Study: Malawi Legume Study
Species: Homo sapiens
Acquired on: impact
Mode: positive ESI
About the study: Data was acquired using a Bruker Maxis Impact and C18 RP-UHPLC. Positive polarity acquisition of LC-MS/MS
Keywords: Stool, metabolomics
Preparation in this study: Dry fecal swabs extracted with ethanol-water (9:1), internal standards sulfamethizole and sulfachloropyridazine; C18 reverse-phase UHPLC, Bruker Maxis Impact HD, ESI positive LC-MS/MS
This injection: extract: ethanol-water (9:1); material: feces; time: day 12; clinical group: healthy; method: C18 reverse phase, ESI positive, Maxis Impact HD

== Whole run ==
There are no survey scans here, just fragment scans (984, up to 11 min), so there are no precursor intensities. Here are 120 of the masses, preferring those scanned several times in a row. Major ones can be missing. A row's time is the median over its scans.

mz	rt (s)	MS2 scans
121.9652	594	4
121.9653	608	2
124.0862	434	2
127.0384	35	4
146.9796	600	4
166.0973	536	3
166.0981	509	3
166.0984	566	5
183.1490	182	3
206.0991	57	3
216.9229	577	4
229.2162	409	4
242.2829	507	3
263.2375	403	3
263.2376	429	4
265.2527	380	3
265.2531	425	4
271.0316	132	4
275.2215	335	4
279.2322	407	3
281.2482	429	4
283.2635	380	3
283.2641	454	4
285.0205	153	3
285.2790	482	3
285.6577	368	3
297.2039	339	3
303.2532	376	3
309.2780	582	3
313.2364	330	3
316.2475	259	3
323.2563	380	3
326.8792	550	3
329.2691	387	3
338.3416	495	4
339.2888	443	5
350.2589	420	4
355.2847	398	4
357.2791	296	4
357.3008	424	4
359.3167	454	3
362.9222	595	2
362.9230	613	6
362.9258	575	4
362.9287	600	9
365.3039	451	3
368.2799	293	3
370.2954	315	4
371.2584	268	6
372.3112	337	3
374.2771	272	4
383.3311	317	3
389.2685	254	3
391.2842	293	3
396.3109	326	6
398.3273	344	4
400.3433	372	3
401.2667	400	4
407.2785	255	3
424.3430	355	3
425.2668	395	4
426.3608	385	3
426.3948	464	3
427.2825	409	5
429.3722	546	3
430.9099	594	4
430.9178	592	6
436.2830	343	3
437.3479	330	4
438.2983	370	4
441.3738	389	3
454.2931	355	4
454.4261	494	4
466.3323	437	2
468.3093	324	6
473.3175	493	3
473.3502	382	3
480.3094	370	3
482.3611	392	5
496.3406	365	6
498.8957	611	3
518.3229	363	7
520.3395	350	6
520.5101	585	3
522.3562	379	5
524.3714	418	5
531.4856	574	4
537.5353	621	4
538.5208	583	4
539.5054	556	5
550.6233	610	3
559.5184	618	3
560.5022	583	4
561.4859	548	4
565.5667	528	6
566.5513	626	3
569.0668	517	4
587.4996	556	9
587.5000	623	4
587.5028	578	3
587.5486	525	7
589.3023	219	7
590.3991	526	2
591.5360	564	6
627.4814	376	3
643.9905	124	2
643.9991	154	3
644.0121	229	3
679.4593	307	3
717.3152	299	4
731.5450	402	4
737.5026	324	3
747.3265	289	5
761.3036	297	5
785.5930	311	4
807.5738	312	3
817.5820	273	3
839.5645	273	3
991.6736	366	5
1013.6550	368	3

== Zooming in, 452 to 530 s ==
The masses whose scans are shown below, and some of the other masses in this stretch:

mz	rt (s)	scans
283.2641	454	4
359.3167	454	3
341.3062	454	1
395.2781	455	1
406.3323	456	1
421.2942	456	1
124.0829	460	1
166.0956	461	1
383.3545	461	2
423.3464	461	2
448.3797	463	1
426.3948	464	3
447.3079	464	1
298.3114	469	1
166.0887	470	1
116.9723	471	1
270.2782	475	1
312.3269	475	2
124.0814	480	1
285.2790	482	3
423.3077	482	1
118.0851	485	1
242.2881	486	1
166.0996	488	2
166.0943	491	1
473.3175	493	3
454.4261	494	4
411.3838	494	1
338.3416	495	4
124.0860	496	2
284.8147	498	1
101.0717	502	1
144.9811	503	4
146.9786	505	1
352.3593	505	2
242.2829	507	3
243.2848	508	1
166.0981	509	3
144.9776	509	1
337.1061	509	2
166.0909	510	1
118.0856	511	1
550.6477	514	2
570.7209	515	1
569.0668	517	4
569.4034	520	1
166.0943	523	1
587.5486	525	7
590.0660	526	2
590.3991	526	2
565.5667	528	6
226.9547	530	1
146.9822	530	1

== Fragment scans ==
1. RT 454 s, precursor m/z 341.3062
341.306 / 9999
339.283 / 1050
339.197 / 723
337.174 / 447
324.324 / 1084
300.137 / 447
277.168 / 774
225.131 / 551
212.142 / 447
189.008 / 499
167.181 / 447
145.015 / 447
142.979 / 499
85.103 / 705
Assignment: Best ion formula, uncertain: C21H41O3+. This scan alone may not settle the call.

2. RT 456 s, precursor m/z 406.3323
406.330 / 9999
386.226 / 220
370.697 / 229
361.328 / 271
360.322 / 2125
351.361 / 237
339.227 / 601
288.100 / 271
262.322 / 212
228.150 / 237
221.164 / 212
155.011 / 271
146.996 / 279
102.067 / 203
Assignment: Best ion formula, uncertain: C25H44NO3+.

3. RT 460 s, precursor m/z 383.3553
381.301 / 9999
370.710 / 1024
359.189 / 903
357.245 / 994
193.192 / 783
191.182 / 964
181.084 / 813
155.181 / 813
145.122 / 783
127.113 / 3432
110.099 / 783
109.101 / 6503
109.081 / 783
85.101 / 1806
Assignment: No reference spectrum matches. Formula: undetermined. Fragments with one fitting formula: 109.101 C8H13+, 85.101 C6H13+.

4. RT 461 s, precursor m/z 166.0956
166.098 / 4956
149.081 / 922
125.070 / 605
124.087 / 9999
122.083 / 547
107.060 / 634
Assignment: C8H12N3O+; most likely C8H11N3O as [M+H]+. No structure assigned.
Peaks:
- 166.098: C8H12N3O+ precursor
- 125.070: C6H9N2O+ (loss of C2H3N)
- 124.087: C6H10N3+ (loss of C2H2O)
- 107.060: C6H7N2+ (loss of C2H5NO)
Ranked candidates for C8H11N3O [M+H]+:
- CC(=O)Nc1ccc(C)c(N)n1 (in silico), p=8%
- CC(=O)Nc1cc(C)cc(N)n1 (in silico), p=4%
- CC(=O)Nc1nc(N)ccc1C (in silico), p=3%
- other, p=85%

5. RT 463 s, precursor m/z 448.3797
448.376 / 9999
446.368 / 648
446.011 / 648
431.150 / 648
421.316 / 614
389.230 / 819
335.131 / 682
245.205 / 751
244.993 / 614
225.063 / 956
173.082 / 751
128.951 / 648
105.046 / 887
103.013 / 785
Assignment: Best ion formula, uncertain: C28H50NO3+. This scan alone may not settle the call.

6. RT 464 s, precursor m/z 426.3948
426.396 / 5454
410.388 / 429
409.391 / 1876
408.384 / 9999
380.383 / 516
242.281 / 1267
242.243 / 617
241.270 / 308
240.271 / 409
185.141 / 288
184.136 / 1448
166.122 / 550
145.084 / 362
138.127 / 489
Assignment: Composition C26H52NO3+; not identified further. This scan alone may not settle the call.
Peaks:
- 426.396: C26H52NO3+ precursor
- 408.384: C26H50NO2+ (loss of H2O)
- 166.122: C10H16NO+
- 138.127: C9H16N+

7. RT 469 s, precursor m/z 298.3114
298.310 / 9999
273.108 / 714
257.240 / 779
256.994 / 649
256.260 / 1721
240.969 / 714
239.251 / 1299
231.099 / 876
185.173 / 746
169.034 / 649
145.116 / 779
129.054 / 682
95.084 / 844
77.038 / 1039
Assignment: Best ion formula, uncertain: C19H40NO+. This scan alone may not settle the call.

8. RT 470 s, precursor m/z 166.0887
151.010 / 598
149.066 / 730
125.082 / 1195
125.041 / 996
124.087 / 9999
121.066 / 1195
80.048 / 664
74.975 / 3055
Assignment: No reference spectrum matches. Formula: undetermined. Precursor loses CH3NO to 121.066.

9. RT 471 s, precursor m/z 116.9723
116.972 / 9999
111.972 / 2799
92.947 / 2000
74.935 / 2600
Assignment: Likely inorganic or metal-containing ion. This scan alone may not settle the call.

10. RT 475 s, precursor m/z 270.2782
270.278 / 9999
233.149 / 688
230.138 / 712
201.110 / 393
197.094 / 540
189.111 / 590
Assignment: Composition C17H36NO+; not identified further. This scan alone may not settle the call.

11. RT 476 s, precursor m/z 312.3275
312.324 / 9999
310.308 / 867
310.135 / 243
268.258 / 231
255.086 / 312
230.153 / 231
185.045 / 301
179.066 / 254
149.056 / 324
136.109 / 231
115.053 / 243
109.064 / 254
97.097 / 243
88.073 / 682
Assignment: Best ion formula, uncertain: C20H42NO+. This scan alone may not settle the call.

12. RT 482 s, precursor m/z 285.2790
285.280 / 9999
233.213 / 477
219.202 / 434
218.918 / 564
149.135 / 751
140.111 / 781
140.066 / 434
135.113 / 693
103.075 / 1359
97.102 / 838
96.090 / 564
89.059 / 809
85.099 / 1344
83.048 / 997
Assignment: Composition C18H37O2+; not identified further.

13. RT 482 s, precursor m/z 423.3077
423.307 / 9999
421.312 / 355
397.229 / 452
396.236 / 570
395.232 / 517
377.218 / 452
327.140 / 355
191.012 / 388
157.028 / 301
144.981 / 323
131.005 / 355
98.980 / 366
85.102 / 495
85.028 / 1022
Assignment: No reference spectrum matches. Formula: undetermined. Fragments with one fitting formula: 85.102 C6H13+, 85.028 C4H5O2+.

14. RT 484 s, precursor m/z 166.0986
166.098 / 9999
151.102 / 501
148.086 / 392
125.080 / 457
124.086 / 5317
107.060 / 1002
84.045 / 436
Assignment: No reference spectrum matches. Formula: undetermined. Fragments with one fitting formula: 148.086 C8H10N3+, 107.060 C6H7N2+.

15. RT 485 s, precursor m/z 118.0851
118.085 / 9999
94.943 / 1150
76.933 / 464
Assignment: Likely inorganic or metal-containing ion. This scan alone may not settle the call.

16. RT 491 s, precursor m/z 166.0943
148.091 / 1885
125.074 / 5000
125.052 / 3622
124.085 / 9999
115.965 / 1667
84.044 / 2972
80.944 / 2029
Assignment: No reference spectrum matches. Formula: undetermined. Precursor loses C2H2O to 124.085. Fragments with one fitting formula: 84.044 C4H6NO+. Possible markers: 84.044 (glutamate or glutamine fragment).

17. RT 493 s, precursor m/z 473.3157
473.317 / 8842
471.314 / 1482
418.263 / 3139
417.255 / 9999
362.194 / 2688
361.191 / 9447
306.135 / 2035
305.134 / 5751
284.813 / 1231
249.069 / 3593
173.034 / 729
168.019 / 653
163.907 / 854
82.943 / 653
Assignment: C29H46O3P+; most likely C29H45O3P as [M+H]+. No structure assigned. Likely class: Benzene and substituted derivatives.
Peaks:
- 473.317: C29H46O3P+ precursor
- 418.263: C25H39O3P+•
- 417.255: C25H38O3P+ (loss of C4H8)
- 361.191: C21H30O3P+ (loss of C8H16)
Ranked candidates for C29H45O3P [M+H]+:
- CC(C)(C)c1ccc(OP(C)(=O)Oc2ccc(C(C)(C)C)cc2C(C)(C)C)c(C(C)(C)C)c1, p=25%
- bis(2,4-ditert-butylphenyl) methyl phosphite, COP(Oc1ccc(C(C)(C)C)cc1C(C)(C)C)Oc1ccc(C(C)(C)C)cc1C(C)(C)C, p=14%
- Cc1cc(C(C)(C)C)c(OP(O)Oc2ccc(C(C)(C)C)cc2C(C)(C)C)c(C(C)(C)C)c1, p=11%
- other, p=50%

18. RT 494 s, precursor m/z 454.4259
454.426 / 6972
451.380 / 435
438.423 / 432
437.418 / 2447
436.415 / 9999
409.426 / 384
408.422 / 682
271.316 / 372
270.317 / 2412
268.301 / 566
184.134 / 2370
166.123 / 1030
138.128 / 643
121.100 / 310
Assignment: Composition C28H56NO3+; not identified further. This scan alone may not settle the call.
Peaks:
- 454.426: C28H56NO3+ precursor
- 436.415: C28H54NO2+ (loss of H2O)
- 268.301: C18H38N+ (loss of C10H18O3)
- 166.123: C10H16NO+
- 138.128: C9H16N+

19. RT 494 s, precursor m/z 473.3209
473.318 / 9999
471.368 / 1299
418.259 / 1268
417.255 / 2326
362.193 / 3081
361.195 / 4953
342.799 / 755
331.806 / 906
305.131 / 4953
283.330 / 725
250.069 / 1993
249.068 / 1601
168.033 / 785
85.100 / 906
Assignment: Composition C29H46O3P+; not identified further. This scan alone may not settle the call.

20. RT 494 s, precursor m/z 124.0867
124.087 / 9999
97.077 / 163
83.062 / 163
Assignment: Composition C6H10N3+; not identified further. This scan alone may not settle the call.
Peaks:
- 124.087: C6H10N3+ precursor
- 97.077: C5H9N2+ (loss of HCN)

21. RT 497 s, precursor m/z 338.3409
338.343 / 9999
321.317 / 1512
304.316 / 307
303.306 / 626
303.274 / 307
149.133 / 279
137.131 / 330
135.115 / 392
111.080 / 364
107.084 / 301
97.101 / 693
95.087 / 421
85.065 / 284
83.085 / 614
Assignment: Best ion formula, uncertain: C22H44NO+.

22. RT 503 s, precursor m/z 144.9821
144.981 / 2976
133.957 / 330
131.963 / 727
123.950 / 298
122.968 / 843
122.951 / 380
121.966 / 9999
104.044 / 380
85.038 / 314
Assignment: Likely inorganic or metal-containing ion.

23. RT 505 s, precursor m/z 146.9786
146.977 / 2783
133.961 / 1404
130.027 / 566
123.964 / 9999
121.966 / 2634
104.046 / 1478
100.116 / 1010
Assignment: Likely inorganic or metal-containing ion.

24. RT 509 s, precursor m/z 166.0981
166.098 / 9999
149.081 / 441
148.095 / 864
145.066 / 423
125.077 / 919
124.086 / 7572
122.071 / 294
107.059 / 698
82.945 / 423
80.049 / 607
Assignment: Best ion formula, uncertain: C8H12N3O+. Likely class: Organonitrogen compounds.
Peaks:
- 166.098: C8H12N3O+ precursor
- 124.086: C6H10N3+ (loss of C2H2O)
- 80.049: C5H6N+ (loss of C3H6N2O)

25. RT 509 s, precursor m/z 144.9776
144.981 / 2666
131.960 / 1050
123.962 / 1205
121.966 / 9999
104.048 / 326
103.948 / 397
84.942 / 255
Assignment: Likely inorganic or metal-containing ion.

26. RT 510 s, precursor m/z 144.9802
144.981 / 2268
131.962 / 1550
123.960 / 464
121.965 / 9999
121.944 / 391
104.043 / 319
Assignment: Likely inorganic or metal-containing ion.

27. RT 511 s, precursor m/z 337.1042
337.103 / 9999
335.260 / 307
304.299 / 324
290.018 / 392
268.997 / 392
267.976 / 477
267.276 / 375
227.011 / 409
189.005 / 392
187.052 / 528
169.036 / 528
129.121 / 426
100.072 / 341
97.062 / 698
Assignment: Best ion formula, uncertain: C18H18NaO5+. This scan alone may not settle the call.

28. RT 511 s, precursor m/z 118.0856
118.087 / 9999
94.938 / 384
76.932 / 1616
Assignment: Best ion formula, uncertain: C5H12NO2+. This scan alone may not settle the call.

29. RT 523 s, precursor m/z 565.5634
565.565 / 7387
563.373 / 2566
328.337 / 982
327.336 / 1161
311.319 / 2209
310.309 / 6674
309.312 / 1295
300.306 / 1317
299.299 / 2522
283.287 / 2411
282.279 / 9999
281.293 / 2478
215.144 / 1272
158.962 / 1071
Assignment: Tentatively N-[2-(hexadecanoylamino)ethyl]octadecanamide, CCCCCCCCCCCCCCCCCC(=O)NCCNC(=O)CCCCCCCCCCCCCCC or a related isomer (C36H72N2O2, [M+H]+). This scan alone may not settle the call.
Peaks:
- 565.565: C36H73N2O2+ precursor
- 327.336: C20H43N2O+
- 310.309: C20H40NO+
- 282.279: C18H36NO+

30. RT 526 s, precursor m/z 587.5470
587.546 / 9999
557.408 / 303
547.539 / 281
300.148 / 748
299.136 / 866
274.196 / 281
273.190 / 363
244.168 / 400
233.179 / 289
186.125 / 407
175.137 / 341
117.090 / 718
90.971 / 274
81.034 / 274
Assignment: Elutes with scan 29, and together they fit one molecule, C36H72N2O2, as [M+H]+ there and [M+Na]+ here. So this ion is probably C36H72N2NaO2+.

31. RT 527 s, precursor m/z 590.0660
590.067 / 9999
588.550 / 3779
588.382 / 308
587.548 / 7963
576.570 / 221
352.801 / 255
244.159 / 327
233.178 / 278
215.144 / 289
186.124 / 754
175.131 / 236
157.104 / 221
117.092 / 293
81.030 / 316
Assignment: Likely inorganic or metal-containing ion. This scan alone may not settle the call.

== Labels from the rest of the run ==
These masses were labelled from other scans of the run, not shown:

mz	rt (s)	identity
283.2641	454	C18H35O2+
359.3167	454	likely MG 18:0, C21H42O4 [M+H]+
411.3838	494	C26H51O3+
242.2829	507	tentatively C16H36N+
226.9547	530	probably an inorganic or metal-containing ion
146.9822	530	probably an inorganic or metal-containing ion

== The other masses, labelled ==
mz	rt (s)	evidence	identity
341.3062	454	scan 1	tentatively C21H41O3+
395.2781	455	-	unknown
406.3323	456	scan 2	tentatively C25H44NO3+
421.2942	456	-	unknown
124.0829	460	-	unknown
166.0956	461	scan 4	probably C8H11N3O [M+H]+
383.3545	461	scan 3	unknown
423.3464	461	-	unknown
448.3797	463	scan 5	tentatively C28H50NO3+
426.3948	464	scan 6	probably C26H52NO3+
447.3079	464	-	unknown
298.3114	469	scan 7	tentatively C19H40NO+
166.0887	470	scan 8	unknown
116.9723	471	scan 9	probably an inorganic or metal-containing ion
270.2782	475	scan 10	probably C17H36NO+
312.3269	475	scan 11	tentatively C20H42NO+
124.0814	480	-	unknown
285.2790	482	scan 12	probably C18H37O2+
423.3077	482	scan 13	unknown
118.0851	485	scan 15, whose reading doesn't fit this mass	unknown
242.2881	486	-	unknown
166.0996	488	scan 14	unknown
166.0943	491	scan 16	unknown
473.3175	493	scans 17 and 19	probably C29H45O3P [M+H]+
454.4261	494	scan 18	probably C28H56NO3+
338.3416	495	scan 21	tentatively C22H44NO+
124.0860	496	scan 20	probably C6H10N3+
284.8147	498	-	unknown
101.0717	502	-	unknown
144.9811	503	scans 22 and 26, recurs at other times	probably an inorganic or metal-containing ion (perhaps background, or a peak's tail)
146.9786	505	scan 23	probably an inorganic or metal-containing ion
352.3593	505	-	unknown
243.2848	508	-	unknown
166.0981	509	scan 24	tentatively C8H12N3O+
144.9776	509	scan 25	probably an inorganic or metal-containing ion
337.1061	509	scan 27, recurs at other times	tentatively C18H18NaO5+ (perhaps background, or a peak's tail)
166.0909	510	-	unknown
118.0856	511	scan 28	tentatively C5H12NO2+
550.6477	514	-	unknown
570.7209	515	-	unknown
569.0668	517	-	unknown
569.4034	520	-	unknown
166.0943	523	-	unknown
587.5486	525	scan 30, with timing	probably [M+Na]+ of the molecule that gives 565.5667 (tentatively N-[2-(hexadecanoylamino)ethyl]octadecanamide or an isomer), usually a lab contaminant
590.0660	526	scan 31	probably an inorganic or metal-containing ion
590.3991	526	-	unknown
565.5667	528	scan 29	tentatively N-[2-(hexadecanoylamino)ethyl]octadecanamide or an isomer, C36H72N2O2 [M+H]+, usually a lab contaminant

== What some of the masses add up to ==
- At 528 s, 2 masses probably come from one molecule, tentatively N-[2-(hexadecanoylamino)ethyl]octadecanamide or an isomer (C36H72N2O2), usually a lab contaminant: 565.5667 [M+H]+ and 587.5486 [M+Na]+.